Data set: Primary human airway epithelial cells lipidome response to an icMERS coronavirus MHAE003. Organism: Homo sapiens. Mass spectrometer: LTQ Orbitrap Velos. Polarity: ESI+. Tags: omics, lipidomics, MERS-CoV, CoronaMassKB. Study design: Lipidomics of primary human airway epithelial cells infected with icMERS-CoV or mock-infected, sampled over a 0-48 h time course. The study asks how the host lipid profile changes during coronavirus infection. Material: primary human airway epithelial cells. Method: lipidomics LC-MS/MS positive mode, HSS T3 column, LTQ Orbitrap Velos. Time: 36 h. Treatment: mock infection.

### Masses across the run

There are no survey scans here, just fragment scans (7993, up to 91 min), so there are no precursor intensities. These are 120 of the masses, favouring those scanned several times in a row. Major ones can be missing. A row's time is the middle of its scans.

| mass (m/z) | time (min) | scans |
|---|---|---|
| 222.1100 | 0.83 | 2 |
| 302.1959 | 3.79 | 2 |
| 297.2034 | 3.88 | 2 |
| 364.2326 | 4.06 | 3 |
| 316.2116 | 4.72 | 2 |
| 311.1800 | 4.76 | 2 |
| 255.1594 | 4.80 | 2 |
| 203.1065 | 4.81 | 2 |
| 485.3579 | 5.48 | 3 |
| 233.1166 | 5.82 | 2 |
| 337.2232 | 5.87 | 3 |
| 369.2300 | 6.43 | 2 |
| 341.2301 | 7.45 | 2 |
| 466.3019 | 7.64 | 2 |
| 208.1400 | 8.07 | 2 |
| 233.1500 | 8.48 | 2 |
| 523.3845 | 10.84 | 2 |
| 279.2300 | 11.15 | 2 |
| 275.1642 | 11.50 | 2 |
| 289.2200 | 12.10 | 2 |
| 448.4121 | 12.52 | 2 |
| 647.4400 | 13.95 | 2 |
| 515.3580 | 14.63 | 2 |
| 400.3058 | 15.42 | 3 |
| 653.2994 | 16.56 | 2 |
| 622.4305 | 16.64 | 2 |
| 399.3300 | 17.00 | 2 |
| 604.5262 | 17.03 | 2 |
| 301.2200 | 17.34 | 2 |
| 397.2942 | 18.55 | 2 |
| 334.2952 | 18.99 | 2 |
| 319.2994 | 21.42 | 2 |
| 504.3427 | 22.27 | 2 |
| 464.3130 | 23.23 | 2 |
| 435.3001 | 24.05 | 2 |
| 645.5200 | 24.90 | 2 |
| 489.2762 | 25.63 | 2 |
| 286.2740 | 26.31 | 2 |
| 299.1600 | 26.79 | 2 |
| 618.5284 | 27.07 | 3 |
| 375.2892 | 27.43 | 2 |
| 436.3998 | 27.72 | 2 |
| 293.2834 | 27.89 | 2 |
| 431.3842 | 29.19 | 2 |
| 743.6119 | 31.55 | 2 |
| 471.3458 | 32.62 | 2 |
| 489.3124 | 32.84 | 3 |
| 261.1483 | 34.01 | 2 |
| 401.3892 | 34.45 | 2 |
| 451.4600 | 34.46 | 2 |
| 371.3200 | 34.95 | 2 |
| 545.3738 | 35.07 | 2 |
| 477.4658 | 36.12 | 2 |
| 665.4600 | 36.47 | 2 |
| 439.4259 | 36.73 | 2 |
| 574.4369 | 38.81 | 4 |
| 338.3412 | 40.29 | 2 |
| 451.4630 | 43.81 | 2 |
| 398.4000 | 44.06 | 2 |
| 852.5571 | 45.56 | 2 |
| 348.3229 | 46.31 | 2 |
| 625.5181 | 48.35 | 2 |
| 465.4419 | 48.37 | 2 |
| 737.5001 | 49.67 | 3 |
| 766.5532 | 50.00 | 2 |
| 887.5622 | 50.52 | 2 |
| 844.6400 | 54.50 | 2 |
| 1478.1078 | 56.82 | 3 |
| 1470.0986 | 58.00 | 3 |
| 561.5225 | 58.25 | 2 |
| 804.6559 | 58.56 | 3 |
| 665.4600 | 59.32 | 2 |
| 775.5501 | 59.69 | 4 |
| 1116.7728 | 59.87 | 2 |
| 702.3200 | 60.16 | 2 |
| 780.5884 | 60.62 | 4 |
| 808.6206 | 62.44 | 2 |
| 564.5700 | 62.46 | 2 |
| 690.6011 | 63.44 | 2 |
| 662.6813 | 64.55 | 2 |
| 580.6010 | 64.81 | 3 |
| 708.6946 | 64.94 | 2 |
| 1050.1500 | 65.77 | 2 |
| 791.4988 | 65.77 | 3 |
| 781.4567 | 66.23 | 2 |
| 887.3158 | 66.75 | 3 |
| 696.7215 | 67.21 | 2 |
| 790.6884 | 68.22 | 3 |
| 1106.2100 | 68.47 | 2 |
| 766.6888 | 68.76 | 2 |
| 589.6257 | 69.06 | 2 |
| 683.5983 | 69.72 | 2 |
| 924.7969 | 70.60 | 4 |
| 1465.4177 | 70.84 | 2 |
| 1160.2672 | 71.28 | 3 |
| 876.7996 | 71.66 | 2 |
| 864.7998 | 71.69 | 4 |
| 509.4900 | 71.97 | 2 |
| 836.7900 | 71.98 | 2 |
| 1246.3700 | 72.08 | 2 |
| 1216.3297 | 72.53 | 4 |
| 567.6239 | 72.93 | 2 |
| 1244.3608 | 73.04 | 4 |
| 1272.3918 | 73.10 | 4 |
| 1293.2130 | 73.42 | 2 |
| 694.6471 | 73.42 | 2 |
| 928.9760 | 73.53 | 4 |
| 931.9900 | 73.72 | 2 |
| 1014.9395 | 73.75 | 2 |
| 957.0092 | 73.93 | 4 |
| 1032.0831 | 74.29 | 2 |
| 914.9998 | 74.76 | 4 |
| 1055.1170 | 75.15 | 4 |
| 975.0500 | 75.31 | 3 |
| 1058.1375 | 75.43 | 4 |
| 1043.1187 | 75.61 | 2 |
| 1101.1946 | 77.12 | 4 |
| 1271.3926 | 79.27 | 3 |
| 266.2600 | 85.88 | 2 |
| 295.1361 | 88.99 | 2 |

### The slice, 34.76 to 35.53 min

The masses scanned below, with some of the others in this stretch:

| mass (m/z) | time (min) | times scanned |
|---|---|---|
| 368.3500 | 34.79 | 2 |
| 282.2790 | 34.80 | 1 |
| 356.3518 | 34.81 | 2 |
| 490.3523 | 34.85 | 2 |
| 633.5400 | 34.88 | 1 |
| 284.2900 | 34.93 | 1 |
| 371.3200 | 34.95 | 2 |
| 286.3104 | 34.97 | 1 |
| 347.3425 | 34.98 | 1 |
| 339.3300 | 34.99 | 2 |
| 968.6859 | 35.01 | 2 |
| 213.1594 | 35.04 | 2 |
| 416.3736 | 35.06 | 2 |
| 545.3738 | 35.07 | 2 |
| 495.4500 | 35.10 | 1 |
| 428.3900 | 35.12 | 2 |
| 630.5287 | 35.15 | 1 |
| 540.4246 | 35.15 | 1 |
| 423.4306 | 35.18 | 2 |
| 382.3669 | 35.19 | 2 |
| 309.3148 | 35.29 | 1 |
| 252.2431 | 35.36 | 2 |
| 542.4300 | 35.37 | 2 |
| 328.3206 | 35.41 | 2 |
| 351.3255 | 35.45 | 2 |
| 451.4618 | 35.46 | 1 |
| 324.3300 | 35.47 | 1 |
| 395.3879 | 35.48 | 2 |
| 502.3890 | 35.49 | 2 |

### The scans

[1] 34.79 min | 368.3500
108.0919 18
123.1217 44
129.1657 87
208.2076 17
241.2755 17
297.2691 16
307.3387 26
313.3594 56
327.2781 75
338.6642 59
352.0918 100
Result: Tentative composition C23H46NO2+. This scan alone may not settle the call. Much of the strong signal is not assigned to this ion.

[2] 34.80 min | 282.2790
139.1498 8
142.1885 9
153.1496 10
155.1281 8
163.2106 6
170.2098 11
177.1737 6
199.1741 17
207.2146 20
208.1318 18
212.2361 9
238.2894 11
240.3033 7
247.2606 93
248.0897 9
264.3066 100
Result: Tentative composition C18H36NO+. This scan alone may not settle the call. Much of the strong signal is not assigned to this ion.

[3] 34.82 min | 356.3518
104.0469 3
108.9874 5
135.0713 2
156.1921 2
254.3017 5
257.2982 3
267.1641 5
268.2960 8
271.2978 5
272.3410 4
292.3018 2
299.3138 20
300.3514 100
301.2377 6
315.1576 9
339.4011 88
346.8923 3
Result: Tentative composition C22H46NO2+. Much of the strong signal is not assigned to this ion.

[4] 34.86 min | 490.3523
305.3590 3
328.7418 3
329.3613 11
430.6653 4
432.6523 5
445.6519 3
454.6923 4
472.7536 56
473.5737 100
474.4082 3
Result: Tentative composition C29H48NO5+. This scan alone may not settle the call. Much of the strong signal is not assigned to this ion.

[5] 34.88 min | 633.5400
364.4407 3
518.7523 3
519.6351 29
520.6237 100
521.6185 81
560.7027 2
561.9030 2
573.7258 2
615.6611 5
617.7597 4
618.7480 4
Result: Reads as inorganic or metal-containing ion. This scan alone may not settle the call. (p = 0.73)

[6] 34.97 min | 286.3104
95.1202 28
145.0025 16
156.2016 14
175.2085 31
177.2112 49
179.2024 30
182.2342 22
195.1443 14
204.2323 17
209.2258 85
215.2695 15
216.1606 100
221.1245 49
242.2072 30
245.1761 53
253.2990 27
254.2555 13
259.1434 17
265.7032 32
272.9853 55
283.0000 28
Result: Tentative composition C18H40NO+. This scan alone may not settle the call. Much of the strong signal is not assigned to this ion.

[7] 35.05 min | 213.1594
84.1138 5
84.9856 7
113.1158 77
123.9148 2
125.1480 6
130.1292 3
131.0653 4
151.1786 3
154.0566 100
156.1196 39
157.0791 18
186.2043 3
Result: Composition C11H21N2O2+; not identified further. This scan alone may not settle the call. Much of the strong signal is not assigned to this ion.

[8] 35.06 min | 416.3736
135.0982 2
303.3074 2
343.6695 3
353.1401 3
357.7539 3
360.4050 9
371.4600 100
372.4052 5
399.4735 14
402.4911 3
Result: Tentative composition C24H50NO4+. This scan alone may not settle the call. Much of the strong signal is not assigned to this ion.

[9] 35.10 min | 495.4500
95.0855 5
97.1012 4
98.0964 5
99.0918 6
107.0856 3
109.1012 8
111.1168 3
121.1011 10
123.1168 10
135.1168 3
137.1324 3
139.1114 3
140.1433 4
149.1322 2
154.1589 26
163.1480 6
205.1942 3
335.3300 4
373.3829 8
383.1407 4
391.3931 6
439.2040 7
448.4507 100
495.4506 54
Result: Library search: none. Tentative formulas, best first: C30H59N2O3+ 0.35. By mass alone: 163.1480 C12H19+, 154.1589 C10H20N+, 123.1168 C9H15+, 121.1011 C9H13+, 109.1012 C8H13+, 99.0918 C5H11N2+, 98.0964 C6H12N+, 95.0855 C7H11+.

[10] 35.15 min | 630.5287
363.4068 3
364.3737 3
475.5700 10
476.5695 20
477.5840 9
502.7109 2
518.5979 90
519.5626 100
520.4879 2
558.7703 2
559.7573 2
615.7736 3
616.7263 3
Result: Reads as inorganic or metal-containing ion. This scan alone may not settle the call. (p = 0.78)

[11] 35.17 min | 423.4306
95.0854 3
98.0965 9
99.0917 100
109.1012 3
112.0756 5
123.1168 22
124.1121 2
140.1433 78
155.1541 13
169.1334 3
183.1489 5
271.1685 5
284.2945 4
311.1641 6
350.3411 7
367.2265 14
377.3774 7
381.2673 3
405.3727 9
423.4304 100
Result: Tentatively N-(2,2,6,6-tetramethylpiperidin-4-yl)octadecanamide, CCCCCCCCCCCCCCCCCC(=O)NC1CC(C)(C)NC(C)(C)C1 or a related isomer (C27H54N2O, [M+H]+). (p = 0.65).
Annotated peaks:
- 423.4304: precursor
- 377.3774: C26H49O+ (CH6N2 lost)
- 350.3411: C23H44NO+ (C4H11N lost)
- 183.1489: C10H19N2O+
- 155.1541: C9H19N2+
- 140.1433: C9H18N+
- 123.1168: C9H15+
- 112.0756: C6H10NO+
- 99.0917: C5H11N2+
- 98.0965: C6H12N+

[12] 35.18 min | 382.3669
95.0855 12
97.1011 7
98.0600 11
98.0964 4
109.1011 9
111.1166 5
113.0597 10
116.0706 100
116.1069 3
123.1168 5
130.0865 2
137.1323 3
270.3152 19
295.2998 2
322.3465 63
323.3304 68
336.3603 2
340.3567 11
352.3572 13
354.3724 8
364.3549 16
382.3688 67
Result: Tentative composition C24H48NO2+. (p = 0.72).
Annotated peaks:
- 382.3688: precursor
- 364.3549: C24H46NO+ (H2O lost)
- 354.3724: C23H48NO+ (CO lost)
- 352.3572: C23H46NO+ (CH2O lost)
- 340.3567: C22H46NO+ (C2H2O lost)
- 323.3304: C22H43O+ (C2H5NO lost)
- 322.3465: C22H44N+ (C2H4O2 lost)
- 270.3152: C18H40N+
- 123.1168: C9H15+
- 116.0706: C5H10NO2+
- 113.0597: C6H9O2+
- 111.1166: C8H15+
- 109.1011: C8H13+
- 98.0964: C6H12N+
- 98.0600: C5H8NO+
- 97.1011: C7H13+
- 95.0855: C7H11+

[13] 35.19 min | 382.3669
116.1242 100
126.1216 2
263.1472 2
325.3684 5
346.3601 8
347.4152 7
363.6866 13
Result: Tentative composition C24H48NO2+. This scan alone may not settle the call. Much of the strong signal is not assigned to this ion.

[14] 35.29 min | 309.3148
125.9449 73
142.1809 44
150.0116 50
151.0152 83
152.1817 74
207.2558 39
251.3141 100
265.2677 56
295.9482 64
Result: Tentative composition C21H41O+. This scan alone may not settle the call. Much of the strong signal is not assigned to this ion.

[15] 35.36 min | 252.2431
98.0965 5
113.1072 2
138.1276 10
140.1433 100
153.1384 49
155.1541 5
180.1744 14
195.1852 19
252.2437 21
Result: Likely formula C15H29N3 ([M+H]+, ion C15H30N3+). (p = 0.98).
Annotated peaks:
- 252.2437: precursor
- 195.1852: C12H23N2+ (C3H7N lost)
- 180.1744: C12H22N+ (C3H8N2 lost)
- 155.1541: C9H19N2+ (C6H11N lost)
- 153.1384: C9H17N2+ (C6H13N lost)
- 140.1433: C9H18N+
- 138.1276: C9H16N+
- 98.0965: C6H12N+

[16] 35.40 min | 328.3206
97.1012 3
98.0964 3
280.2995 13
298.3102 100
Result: Likely formula C20H41NO2 ([M+H]+, ion C20H42NO2+). (p = 0.89).
Annotated peaks:
- 298.3102: C19H40NO+ (CH2O lost)
- 280.2995: C19H38N+ (CH4O2 lost)
Possible structures for C20H41NO2 [M+H]+ (probability):
- NAE 18:0, CCCCCCCCCCCCCCCCCC(=O)NCCO, p=24%
- N,N-Dimethylsphingosine, CCCCCCCCCCCCCC=CC(O)C(CO)N(C)C, p=3%
- something else, p=73%

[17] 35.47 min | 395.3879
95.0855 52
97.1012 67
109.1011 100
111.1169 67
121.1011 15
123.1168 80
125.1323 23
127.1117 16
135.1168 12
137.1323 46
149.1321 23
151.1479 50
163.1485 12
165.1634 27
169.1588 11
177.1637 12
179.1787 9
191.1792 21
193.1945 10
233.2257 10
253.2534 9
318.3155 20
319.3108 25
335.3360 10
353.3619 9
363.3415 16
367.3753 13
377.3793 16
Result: Likely formula C26H50O2 ([M+H]+, ion C26H51O2+). (p = 0.80).
Annotated peaks:
- 377.3793: C26H49O+ (H2O lost)
- 253.2534: C17H33O+
- 193.1945: C14H25+
- 191.1792: C14H23+
- 179.1787: C13H23+
- 177.1637: C13H21+
- 169.1588: C11H21O+
- 165.1634: C12H21+
- 163.1485: C12H19+
- 151.1479: C11H19+
- 149.1321: C11H17+
- 137.1323: C10H17+
- 135.1168: C10H15+
- 127.1117: C8H15O+
- 125.1323: C9H17+
- 123.1168: C9H15+
- 121.1011: C9H13+
- 111.1169: C8H15+
- 109.1011: C8H13+
- 97.1012: C7H13+
- 95.0855: C7H11+

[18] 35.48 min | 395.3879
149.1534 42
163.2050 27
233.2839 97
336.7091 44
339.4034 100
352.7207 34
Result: Composition C26H51O2+; not identified further. This scan alone may not settle the call. Much of the strong signal is not assigned to this ion.

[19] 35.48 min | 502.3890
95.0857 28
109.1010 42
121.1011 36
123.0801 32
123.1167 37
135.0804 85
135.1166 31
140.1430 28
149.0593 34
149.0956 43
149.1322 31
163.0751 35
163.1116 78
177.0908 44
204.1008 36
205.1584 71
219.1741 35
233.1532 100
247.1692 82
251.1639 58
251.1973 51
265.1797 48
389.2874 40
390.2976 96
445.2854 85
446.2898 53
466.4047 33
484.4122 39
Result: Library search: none. No confident formula. By mass alone: 149.1322 C11H17+, 140.1430 C9H18N+, 135.1166 C10H15+, 123.1167 C9H15+, 121.1011 C9H13+, 109.1010 C8H13+, 95.0857 C7H11+.

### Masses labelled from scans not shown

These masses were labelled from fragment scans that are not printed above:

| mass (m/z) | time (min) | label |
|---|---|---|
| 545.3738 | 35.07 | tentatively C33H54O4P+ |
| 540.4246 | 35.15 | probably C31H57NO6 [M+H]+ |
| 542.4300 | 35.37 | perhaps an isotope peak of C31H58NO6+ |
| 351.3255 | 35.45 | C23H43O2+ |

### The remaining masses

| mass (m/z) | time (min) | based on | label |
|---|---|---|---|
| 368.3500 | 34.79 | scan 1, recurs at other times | tentatively C23H46NO2+ (the spectrum may be mixed) (perhaps background, or a peak's tail) |
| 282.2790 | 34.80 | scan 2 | tentatively C18H36NO+ (the spectrum may be mixed) |
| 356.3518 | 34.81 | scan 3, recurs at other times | tentatively C22H46NO2+ (the spectrum may be mixed) (perhaps background, or a peak's tail) |
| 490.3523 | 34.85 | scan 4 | tentatively C29H48NO5+ (the spectrum may be mixed) |
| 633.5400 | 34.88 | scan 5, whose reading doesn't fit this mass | unassigned |
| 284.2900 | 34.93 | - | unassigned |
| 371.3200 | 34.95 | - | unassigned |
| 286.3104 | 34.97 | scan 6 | tentatively C18H40NO+ (the spectrum may be mixed) |
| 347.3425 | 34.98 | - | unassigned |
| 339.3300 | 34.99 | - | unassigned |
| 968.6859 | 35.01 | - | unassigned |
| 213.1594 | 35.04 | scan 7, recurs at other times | probably C11H21N2O2+ (the spectrum may be mixed) (perhaps background, or a peak's tail) |
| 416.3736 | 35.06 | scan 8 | tentatively C24H50NO4+ (the spectrum may be mixed) |
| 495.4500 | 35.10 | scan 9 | unassigned |
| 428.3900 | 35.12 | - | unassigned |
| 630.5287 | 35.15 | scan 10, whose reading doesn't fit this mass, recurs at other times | unassigned (perhaps background, or a peak's tail) |
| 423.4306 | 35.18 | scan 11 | tentatively N-(2,2,6,6-tetramethylpiperidin-4-yl)octadecanamide or an isomer, C27H54N2O [M+H]+, usually a lab contaminant |
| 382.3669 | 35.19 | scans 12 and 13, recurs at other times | tentatively C24H48NO2+ (perhaps background, or a peak's tail) |
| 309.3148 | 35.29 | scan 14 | tentatively C21H41O+ (the spectrum may be mixed) |
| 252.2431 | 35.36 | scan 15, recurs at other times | probably C15H29N3 [M+H]+ (perhaps background, or a peak's tail) |
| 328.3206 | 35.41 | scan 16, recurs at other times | probably C20H41NO2 [M+H]+ (perhaps background, or a peak's tail) |
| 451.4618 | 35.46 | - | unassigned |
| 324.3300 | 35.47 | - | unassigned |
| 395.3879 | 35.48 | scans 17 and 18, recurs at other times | probably C26H50O2 [M+H]+ (perhaps background, or a peak's tail) |
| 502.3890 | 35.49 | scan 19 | unassigned |